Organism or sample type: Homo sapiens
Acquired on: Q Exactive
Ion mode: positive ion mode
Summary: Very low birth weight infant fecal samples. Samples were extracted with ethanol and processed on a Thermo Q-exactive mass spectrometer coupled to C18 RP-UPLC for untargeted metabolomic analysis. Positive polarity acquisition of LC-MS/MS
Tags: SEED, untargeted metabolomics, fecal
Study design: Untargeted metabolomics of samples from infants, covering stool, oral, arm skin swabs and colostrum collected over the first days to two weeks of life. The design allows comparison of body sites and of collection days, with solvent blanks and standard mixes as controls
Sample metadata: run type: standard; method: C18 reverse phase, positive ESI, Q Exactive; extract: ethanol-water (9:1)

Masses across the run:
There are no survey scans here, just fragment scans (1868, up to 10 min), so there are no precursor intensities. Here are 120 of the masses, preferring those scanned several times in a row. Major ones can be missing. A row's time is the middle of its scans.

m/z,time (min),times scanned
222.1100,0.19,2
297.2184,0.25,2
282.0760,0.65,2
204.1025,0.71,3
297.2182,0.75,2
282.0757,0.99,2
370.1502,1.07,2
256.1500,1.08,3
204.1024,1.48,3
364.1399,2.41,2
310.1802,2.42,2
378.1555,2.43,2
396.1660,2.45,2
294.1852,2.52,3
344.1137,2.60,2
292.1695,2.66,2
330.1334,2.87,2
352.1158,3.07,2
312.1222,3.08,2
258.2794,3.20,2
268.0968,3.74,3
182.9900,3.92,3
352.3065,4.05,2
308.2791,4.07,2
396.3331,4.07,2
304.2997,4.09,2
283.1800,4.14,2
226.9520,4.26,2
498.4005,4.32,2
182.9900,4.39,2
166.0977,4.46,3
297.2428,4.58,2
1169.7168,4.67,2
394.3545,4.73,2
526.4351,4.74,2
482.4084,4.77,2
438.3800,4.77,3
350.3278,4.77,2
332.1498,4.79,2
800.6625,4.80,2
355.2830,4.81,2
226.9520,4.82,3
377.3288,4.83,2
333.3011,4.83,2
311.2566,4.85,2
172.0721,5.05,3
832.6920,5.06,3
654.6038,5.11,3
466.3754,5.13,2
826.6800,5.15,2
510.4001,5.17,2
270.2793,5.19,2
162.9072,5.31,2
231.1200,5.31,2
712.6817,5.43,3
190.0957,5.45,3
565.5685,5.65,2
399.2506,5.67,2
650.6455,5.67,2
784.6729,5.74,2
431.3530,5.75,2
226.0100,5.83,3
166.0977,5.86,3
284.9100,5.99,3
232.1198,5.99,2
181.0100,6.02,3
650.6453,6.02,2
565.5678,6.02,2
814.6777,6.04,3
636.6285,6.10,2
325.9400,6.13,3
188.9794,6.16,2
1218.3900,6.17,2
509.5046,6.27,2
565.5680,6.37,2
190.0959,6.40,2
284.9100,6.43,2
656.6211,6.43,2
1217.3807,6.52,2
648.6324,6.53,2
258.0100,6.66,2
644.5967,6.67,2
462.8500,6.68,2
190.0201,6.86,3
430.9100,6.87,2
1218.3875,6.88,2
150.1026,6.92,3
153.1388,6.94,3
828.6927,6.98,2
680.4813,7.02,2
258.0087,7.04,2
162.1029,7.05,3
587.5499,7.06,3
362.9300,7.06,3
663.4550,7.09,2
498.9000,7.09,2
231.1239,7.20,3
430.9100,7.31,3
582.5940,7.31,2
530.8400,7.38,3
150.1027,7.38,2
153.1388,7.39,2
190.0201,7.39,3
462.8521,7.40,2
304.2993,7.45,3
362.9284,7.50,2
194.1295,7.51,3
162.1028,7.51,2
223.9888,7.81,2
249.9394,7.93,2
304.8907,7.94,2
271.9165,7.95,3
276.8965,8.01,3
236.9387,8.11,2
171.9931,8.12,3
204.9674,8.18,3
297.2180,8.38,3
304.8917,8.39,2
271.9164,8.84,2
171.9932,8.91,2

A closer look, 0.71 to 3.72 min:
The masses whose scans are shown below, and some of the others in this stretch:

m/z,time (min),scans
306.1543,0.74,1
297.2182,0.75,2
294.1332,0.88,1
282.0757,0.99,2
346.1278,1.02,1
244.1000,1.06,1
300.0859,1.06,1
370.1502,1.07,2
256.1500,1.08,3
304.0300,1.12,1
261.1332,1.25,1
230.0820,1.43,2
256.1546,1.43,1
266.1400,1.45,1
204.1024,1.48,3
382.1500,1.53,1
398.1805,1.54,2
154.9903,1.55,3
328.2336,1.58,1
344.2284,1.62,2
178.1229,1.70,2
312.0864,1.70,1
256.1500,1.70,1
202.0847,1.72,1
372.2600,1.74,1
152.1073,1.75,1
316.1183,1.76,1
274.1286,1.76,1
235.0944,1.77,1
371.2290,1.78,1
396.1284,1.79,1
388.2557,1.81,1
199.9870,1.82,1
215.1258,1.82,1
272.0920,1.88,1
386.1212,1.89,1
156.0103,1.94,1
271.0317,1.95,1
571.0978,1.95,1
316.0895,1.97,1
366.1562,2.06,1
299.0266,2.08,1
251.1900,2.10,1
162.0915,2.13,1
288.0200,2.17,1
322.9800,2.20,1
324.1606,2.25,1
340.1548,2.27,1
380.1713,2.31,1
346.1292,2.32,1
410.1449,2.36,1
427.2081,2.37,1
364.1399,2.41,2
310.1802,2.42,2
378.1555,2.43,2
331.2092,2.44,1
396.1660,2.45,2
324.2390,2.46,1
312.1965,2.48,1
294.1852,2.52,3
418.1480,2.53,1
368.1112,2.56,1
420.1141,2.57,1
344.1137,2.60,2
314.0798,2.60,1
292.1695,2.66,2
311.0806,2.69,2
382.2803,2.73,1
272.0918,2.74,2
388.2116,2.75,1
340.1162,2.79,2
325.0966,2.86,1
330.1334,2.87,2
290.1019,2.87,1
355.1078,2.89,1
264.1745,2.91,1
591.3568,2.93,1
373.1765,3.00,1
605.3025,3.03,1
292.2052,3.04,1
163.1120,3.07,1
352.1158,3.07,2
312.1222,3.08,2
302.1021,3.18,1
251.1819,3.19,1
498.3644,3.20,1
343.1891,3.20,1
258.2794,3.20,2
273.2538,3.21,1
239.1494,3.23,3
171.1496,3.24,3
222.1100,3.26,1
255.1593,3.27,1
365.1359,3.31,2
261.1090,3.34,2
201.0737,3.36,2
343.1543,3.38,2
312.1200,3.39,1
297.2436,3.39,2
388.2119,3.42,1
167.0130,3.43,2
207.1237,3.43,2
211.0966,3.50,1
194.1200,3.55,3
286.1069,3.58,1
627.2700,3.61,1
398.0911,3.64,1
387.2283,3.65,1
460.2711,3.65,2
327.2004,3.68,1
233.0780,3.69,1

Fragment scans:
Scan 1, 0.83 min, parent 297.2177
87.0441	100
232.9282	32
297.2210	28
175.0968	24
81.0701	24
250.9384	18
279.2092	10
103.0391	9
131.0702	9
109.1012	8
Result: By mass alone: 109.1012 C8H13+, 103.0391 C4H7O3+, 87.0441 C4H7O2+, 81.0701 C6H9+. No formula scored well. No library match.

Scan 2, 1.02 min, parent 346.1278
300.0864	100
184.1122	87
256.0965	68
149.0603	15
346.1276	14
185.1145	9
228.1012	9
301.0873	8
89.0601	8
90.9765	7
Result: Precursor loses C2H6O to 300.0864. Peaks explained: 300.0864 C16H14NO5+, 184.1122 C13H14N+. C18H20NO6+; most likely C18H19NO6 as [M+H]+. No structure assigned. (p = 0.76)

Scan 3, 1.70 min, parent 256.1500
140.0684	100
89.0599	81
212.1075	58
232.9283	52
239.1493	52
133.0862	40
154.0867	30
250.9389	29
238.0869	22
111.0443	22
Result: By mass alone: 89.0599 C4H9O2+. Commonly read as 89.0599 (polyethylene glycol unit), though other structures fit. No formula scored well. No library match.

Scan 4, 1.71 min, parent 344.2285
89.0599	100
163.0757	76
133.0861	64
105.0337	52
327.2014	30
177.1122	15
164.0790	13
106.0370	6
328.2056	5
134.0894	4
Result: Precursor loses NH3 to 327.2014. Assigned product ions: 163.0757 C10H11O2+, 133.0861 C6H13O3+, 105.0337 C7H5O+, 89.0599 C4H9O2+. [M+NH4]+ of C14H30O8, probably heptaethylene glycol, OCCOCCOCCOCCOCCOCCOCCO. (p = 0.89). Class: Organooxygen compounds.
Chance of each structure for C14H30O8 [M+NH4]+: heptaethylene glycol, OCCOCCOCCOCCOCCOCCOCCO: 89%; something else: 11%

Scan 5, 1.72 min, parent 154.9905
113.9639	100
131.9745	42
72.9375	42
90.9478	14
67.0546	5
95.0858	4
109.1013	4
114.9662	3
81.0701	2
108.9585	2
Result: Likely inorganic or metal-containing ion. (p = 0.80)

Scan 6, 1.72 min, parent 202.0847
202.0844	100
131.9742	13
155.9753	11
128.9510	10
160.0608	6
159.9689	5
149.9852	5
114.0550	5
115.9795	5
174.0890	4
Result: Precursor loses CO to 174.0890. Tentative composition C10H13NNaO2+. Another ion of the same compound would help confirm this.

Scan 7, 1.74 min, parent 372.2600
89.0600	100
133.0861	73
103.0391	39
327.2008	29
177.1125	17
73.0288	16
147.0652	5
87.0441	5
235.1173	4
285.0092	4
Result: Precursor loses C2H7N to 327.2008. C16H38NO8+; most likely C16H34O8 as [M+NH4]+. No structure assigned. (p = 0.86)

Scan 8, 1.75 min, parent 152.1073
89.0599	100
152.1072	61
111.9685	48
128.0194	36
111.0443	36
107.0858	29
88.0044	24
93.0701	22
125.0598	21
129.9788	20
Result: Precursor loses CH3NO to 107.0858. Assigned product ions: 107.0858 C8H11+, 93.0701 C7H9+. Tentative composition C9H14NO+. Some main peaks are unassigned, so the spectrum may be mixed.

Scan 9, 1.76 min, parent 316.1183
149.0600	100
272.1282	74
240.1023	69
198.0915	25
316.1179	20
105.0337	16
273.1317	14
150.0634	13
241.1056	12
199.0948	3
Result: Precursor loses CO2 to 272.1282. C17H18NO5+; most likely C17H17NO5 as [M+H]+. No structure assigned. (p = 0.89)

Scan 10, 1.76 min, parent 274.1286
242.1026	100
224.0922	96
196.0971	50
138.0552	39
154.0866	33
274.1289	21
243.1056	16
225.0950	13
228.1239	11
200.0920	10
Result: Precursor loses CH4O to 242.1026, CH2O2 to 228.1239. C12H20NO6+; most likely C12H19NO6 as [M+H]+. No structure assigned. (p = 0.87) Class: Carboxylic acids and derivatives.

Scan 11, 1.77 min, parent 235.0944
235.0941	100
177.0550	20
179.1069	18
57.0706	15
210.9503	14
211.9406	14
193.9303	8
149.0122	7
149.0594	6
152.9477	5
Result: Ion formula C11H16NaO4+; adduct and structure open. A better scan would help confirm this.

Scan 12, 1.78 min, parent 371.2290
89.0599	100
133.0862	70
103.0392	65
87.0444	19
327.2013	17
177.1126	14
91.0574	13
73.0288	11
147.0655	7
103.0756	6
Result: Fragment formulas: 133.0862 C6H13O3+, 103.0392 C4H7O3+, 89.0599 C4H9O2+, 87.0444 C4H7O2+. [M+H]+ of C16H34O9, probably Octaethylene glycol, OCCOCCOCCOCCOCCOCCOCCOCCO. (p = 0.87). Class: Organooxygen compounds.
Chance of each structure for C16H34O9 [M+H]+: Octaethylene glycol, OCCOCCOCCOCCOCCOCCOCCOCCO: 87%; something else: 13%

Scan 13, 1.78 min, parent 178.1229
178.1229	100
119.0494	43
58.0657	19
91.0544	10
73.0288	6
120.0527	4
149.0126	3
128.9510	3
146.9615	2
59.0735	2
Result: Precursor loses C3H9N to 119.0494. Assigned ions: 119.0494 C8H7O+, 91.0544 C7H7+, 58.0657 C3H8N+. C11H16NO+; most likely C11H16NO as [M]+. No structure assigned. (p = 0.84).
Chance of each structure for C11H16NO [M]+: trimethyl(phenacyl)azanium, C[N+](C)(C)CC(=O)c1ccccc1: 52%; something else: 48%

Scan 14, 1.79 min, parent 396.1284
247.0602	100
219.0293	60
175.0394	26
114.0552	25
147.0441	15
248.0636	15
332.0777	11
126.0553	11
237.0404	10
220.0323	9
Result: Tentative composition C18H22NO9+. Another ion of the same compound would help confirm this. (p = 0.51)

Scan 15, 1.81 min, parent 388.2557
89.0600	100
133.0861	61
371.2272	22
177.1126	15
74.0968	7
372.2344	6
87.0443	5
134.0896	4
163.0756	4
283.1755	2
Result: Fragment formulas: 371.2272 C16H35O9+, 177.1126 C8H17O4+, 133.0861 C6H13O3+, 89.0600 C4H9O2+. [M+NH4]+ of C16H34O9, probably Octaethylene glycol, OCCOCCOCCOCCOCCOCCOCCOCCO. (p = 0.90). Class: Organooxygen compounds.
Chance of each structure for C16H34O9 [M+NH4]+: Octaethylene glycol, OCCOCCOCCOCCOCCOCCOCCOCCO: 90%; something else: 10%

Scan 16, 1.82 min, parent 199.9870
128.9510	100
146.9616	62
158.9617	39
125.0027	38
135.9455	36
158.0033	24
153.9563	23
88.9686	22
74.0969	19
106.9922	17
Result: Probably not a sample metabolite as such: iron adduct ion, FeC5H8N2O3+. (p = 0.95)

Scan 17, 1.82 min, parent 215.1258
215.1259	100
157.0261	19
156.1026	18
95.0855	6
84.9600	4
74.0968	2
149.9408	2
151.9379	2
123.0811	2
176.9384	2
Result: By mass alone: 156.1026 C8H14NO2+, 95.0855 C7H11+, 74.0968 C4H12N+. No formula scored well. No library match.

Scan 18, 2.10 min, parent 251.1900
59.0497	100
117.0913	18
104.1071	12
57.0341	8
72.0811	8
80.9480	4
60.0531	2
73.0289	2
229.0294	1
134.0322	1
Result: By mass alone: 104.1071 C5H14NO+, 72.0811 C4H10N+, 59.0497 C3H7O+. No formula scored well. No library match.

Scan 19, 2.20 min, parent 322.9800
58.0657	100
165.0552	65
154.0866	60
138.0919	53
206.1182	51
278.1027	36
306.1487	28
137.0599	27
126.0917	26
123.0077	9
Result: By mass alone: 58.0657 C3H8N+. No formula scored well. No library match.

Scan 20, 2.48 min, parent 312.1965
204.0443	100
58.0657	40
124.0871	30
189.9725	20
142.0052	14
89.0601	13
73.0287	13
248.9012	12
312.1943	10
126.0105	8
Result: Tentative composition C20H26NO2+. Some main peaks are unassigned, so the spectrum may be mixed.

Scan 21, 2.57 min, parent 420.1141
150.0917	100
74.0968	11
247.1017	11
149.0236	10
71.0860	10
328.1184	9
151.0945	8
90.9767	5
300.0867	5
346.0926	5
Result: By mass alone: 74.0968 C4H12N+, 71.0860 C5H11+. No formula scored well. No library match.

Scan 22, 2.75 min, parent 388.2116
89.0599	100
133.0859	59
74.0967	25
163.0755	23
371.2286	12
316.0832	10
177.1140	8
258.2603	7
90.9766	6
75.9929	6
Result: Fragments: 163.0755 C10H11O2+, 74.0967 C4H12N+. Tentative composition C22H30NO5+. (p = 0.64)

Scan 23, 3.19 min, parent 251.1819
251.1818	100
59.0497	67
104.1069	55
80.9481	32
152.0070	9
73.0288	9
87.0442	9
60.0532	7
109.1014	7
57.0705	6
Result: By mass alone: 109.1014 C8H13+, 57.0705 C4H9+. No formula scored well. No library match.

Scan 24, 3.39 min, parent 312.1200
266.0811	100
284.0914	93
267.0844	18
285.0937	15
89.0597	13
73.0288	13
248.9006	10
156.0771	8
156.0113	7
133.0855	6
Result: By mass alone: 89.0597 C4H9O2+, 73.0288 C3H5O2+. No formula scored well. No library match.

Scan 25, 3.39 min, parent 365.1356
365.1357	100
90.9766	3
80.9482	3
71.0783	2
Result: Tentative composition C20H22NaO5+. A better scan would help confirm this.

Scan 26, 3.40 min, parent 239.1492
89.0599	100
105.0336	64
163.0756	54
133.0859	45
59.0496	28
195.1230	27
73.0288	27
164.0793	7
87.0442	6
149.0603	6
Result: Peaks explained: 195.1230 C8H19O5+, 133.0859 C6H13O3+, 105.0336 C7H5O+, 89.0599 C4H9O2+, 73.0288 C3H5O2+, 59.0496 C3H7O+. Likely pentaethylene glycol, OCCOCCOCCOCCOCCO or a close isomer (C10H22O6, [M+H]+). (p = 0.73). Class: Organooxygen compounds.
Chance of each structure for C10H22O6 [M+H]+: pentaethylene glycol, OCCOCCOCCOCCOCCO: 45%; something else: 55%

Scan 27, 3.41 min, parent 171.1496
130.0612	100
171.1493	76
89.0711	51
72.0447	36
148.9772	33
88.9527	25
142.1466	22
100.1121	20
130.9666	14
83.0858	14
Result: Assigned ions: 100.1121 C6H14N+, 89.0711 C3H9N2O+, 72.0447 C3H6NO+. C9H19N2O+; most likely C9H18N2O as [M+H]+. No structure assigned.

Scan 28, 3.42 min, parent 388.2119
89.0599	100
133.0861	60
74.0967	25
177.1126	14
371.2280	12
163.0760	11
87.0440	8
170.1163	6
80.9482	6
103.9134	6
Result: Tentative composition C22H30NO5+. (p = 0.64)

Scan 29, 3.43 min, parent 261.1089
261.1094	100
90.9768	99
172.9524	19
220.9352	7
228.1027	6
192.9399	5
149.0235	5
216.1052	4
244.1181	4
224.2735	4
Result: Tentative composition C13H18NaO4+. A better scan would help confirm this.

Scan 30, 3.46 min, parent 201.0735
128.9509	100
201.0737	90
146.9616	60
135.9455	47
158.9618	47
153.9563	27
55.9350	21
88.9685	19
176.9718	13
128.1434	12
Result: Likely inorganic or metal-containing ion. (p = 0.80)

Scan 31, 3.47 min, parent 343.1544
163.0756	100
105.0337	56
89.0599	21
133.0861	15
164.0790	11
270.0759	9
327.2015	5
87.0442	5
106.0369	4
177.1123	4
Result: Fragment formulas: 163.0756 C10H11O2+, 105.0337 C7H5O+, 87.0442 C4H7O2+. Tentatively Di(propylene glycol) dibenzoate, CC(COCC(C)OC(=O)c1ccccc1)OC(=O)c1ccccc1 (C20H22O5, [M+H]+). (p = 0.59). Class: Benzene and substituted derivatives.
Chance of each structure for C20H22O5 [M+H]+: Di(propylene glycol) dibenzoate, CC(COCC(C)OC(=O)c1ccccc1)OC(=O)c1ccccc1: 59%; 2-(2-benzoyloxypropoxy)propyl benzoate, CC(COC(=O)c1ccccc1)OCC(C)OC(=O)c1ccccc1: 11%; 3-(3-benzoyloxypropoxy)propyl benzoate, O=C(OCCCOCCCOC(=O)c1ccccc1)c1ccccc1: 10%; 2-(1-benzoyloxypropan-2-yloxy)propyl benzoate, CC(COC(=O)c1ccccc1)OC(C)COC(=O)c1ccccc1: 9%; something else: 11%

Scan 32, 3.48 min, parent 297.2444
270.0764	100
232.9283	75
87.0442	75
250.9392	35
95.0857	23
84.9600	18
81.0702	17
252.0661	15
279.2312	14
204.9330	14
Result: Ion formula C18H33O3+; adduct and structure open. A better scan would help confirm this. Some main peaks are unassigned, so the spectrum may be mixed.

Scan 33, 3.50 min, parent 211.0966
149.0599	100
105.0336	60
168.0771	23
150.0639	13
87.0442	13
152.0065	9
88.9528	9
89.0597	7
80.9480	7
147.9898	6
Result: Fragment formulas: 149.0599 C9H9O2+, 105.0336 C7H5O+. Tentatively 2-(2-Hydroxyethoxy)ethyl benzoate, O=C(OCCOCCO)c1ccccc1 (C11H14O4, [M+H]+). (p = 0.57). Class: Benzene and substituted derivatives.
Chance of each structure for C11H14O4 [M+H]+: 2-(2-Hydroxyethoxy)ethyl benzoate, O=C(OCCOCCO)c1ccccc1: 57%; something else: 43%

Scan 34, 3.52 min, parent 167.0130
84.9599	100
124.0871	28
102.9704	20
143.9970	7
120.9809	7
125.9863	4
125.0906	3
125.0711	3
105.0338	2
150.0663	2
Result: Probably not a sample metabolite as such: calcium adduct ion, CaC5H7N2O2+. (p = 0.89)

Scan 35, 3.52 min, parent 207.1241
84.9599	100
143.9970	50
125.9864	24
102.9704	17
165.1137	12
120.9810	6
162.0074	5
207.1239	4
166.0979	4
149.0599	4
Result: Precursor loses C2H2O to 165.1137. Tentative composition C10H15N4O+. This spectrum alone may not be enough to confirm it. Some main peaks are unassigned, so the spectrum may be mixed.

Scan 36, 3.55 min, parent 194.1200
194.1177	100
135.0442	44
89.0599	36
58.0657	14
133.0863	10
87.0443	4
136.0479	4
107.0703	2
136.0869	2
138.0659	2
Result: C11H16NO2+; most likely C11H15NO2 as [M+H]+. No structure assigned. (p = 0.80).
Chance of each structure for C11H15NO2 [M+H]+: Butyl 4-aminobenzoate, CCCCOC(=O)c1ccc(N)cc1: 20%; pentyl pyridine-4-carboxylate, CCCCCOC(=O)c1ccncc1: 4%; something else: 76%

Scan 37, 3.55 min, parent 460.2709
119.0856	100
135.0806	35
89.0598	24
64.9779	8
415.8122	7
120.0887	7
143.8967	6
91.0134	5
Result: By mass alone: 119.0856 C9H11+, 89.0598 C4H9O2+. Commonly read as 89.0598 (polyethylene glycol unit), though other structures fit. No formula scored well. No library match.

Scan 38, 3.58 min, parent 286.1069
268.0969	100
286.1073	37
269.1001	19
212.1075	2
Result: Precursor loses H2O to 268.0969. [M+H]+ of C16H15NO4, probably Coumarin 343, O=C(O)c1cc2cc3c4c(c2oc1=O)CCCN4CCC3. (p = 0.82). Class: Coumarins and derivatives.
Chance of each structure for C16H15NO4 [M+H]+: Coumarin 343, O=C(O)c1cc2cc3c4c(c2oc1=O)CCCN4CCC3: 82%; something else: 18%

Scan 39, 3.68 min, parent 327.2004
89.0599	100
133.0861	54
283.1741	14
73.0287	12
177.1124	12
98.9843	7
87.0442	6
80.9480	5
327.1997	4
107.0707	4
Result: Tentatively heptaethylene glycol, OCCOCCOCCOCCOCCOCCOCCO (C14H30O8, [M+H]+). (p = 0.58). Class: Organooxygen compounds.
Chance of each structure for C14H30O8 [M+H]+: heptaethylene glycol, OCCOCCOCCOCCOCCOCCOCCO: 58%; something else: 42%

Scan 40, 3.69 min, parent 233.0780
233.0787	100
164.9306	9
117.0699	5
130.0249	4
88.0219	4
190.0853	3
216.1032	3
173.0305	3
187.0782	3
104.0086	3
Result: Tentative composition C11H14NaO4+. A better scan would help confirm this.

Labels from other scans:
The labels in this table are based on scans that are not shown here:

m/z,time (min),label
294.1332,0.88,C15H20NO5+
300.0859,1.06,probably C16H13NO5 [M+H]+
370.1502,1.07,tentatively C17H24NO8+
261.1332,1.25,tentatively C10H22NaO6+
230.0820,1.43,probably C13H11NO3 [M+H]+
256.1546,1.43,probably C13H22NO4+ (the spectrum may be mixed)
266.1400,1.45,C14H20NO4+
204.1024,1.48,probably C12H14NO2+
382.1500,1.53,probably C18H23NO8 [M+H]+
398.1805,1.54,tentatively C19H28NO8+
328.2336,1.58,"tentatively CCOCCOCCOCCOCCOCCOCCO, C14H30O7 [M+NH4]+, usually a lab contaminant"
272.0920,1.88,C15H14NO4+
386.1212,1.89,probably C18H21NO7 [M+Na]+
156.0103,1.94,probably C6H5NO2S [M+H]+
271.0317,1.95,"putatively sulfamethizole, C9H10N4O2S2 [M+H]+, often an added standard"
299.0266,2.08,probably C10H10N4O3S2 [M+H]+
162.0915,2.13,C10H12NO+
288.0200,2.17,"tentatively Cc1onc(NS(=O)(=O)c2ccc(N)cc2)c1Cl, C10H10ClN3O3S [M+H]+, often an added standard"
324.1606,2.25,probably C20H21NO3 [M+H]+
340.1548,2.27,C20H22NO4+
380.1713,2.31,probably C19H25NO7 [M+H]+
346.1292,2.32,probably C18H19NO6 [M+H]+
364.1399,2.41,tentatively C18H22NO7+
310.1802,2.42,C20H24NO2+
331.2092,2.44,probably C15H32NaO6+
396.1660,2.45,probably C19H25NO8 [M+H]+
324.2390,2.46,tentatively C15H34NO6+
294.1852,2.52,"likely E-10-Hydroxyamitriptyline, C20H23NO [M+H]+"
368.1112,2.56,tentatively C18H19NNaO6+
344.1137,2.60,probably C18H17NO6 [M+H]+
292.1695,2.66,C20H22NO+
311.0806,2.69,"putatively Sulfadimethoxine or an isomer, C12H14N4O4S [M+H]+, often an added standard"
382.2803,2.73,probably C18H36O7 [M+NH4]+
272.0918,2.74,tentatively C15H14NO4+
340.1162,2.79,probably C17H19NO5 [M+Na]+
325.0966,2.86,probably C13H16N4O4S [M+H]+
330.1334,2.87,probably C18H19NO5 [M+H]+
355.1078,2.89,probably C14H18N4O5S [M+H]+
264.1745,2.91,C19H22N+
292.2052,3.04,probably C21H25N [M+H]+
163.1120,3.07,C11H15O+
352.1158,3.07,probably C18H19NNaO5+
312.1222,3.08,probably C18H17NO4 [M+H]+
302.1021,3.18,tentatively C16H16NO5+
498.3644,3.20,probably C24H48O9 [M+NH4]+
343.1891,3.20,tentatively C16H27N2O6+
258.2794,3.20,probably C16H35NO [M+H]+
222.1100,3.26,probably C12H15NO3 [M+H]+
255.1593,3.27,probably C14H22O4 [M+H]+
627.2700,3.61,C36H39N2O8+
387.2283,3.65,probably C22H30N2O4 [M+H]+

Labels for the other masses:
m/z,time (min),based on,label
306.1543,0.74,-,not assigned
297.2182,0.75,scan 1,not assigned
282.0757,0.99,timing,probably [M+H-H2O]+ of the molecule that gives 300.0859 (C16H13NO5)
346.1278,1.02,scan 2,probably C18H19NO6 [M+H]+
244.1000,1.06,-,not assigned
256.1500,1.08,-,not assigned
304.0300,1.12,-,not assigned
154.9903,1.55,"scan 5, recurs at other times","probably an inorganic or metal-containing ion (perhaps background, or a peak's tail)"
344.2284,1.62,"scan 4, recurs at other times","likely heptaethylene glycol, C14H30O8 [M+NH4]+, usually a lab contaminant (perhaps background, or a peak's tail)"
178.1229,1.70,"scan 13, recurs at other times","probably C11H16NO [M]+ (perhaps background, or a peak's tail)"
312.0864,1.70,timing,probably [M+K]+ of the molecule that gives 274.1286 (C12H19NO6)
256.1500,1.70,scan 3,not assigned
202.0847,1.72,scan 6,tentatively C10H13NNaO2+
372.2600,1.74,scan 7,probably C16H34O8 [M+NH4]+
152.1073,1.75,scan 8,tentatively C9H14NO+ (the spectrum may be mixed)
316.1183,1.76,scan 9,probably C17H17NO5 [M+H]+
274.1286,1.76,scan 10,probably C12H19NO6 [M+H]+
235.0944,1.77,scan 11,probably C11H16NaO4+
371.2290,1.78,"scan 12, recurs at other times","likely Octaethylene glycol, C16H34O9 [M+H]+, usually a lab contaminant (perhaps background, or a peak's tail)"
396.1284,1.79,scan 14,tentatively C18H22NO9+
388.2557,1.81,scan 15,"likely Octaethylene glycol, C16H34O9 [M+NH4]+, usually a lab contaminant"
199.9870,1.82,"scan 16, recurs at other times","probably an iron adduct ion (perhaps background, or a peak's tail)"
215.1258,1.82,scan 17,not assigned
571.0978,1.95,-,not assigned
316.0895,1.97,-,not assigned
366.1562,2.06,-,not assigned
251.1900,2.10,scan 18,not assigned
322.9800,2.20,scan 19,not assigned
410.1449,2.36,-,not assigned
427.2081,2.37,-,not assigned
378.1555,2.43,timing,probably [M+H-H2O]+ of the molecule that gives 396.1660 (C19H25NO8)
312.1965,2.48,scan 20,tentatively C20H26NO2+ (the spectrum may be mixed)
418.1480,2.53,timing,probably [M+Na]+ of the molecule that gives 396.1660 (C19H25NO8)
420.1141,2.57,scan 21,not assigned
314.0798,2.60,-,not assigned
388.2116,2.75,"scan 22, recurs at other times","tentatively C22H30NO5+ (perhaps background, or a peak's tail)"
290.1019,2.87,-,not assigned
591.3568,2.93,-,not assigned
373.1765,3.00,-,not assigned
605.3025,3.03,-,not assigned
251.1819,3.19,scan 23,not assigned
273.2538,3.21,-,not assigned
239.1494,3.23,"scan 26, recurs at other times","likely pentaethylene glycol or an isomer, C10H22O6 [M+H]+, usually a lab contaminant (perhaps background, or a peak's tail)"
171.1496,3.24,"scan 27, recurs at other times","probably C9H18N2O [M+H]+ (perhaps background, or a peak's tail)"
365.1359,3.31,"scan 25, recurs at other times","tentatively C20H22NaO5+ (perhaps background, or a peak's tail)"
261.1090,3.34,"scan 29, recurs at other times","tentatively C13H18NaO4+ (perhaps background, or a peak's tail)"
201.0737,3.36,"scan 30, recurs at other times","probably an inorganic or metal-containing ion (perhaps background, or a peak's tail)"
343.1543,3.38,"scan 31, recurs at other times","tentatively Di(propylene glycol) dibenzoate, C20H22O5 [M+H]+, usually a lab contaminant (perhaps background, or a peak's tail)"
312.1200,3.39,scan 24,not assigned
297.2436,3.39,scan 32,probably C18H33O3+ (the spectrum may be mixed)
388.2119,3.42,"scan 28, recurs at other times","tentatively C22H30NO5+ (perhaps background, or a peak's tail)"
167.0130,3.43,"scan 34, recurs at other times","probably a calcium adduct ion (perhaps background, or a peak's tail)"
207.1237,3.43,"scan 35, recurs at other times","tentatively C10H15N4O+ (the spectrum may be mixed) (perhaps background, or a peak's tail)"
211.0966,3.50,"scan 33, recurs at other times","tentatively 2-(2-Hydroxyethoxy)ethyl benzoate, C11H14O4 [M+H]+, usually a lab contaminant (perhaps background, or a peak's tail)"
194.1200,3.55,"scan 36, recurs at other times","probably C11H15NO2 [M+H]+ (perhaps background, or a peak's tail)"
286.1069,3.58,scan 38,"likely Coumarin 343, C16H15NO4 [M+H]+, usually a lab contaminant"
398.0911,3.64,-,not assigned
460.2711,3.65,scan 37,not assigned
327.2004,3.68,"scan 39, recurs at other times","tentatively heptaethylene glycol, C14H30O8 [M+H]+, usually a lab contaminant (perhaps background, or a peak's tail)"
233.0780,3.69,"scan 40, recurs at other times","tentatively C11H14NaO4+ (perhaps background, or a peak's tail)"

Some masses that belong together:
- At 1.06 min, 2 masses probably come from one molecule, C16H13NO5: 300.0859 [M+H]+ and 282.0757 [M+H-H2O]+.
- At 1.76 min, 2 masses probably come from one molecule, C12H19NO6: 274.1286 [M+H]+ and 312.0864 [M+K]+.
- At 2.45 min, 3 masses probably come from one molecule, C19H25NO8: 396.1660 [M+H]+, 418.1480 [M+Na]+ and 378.1555 [M+H-H2O]+.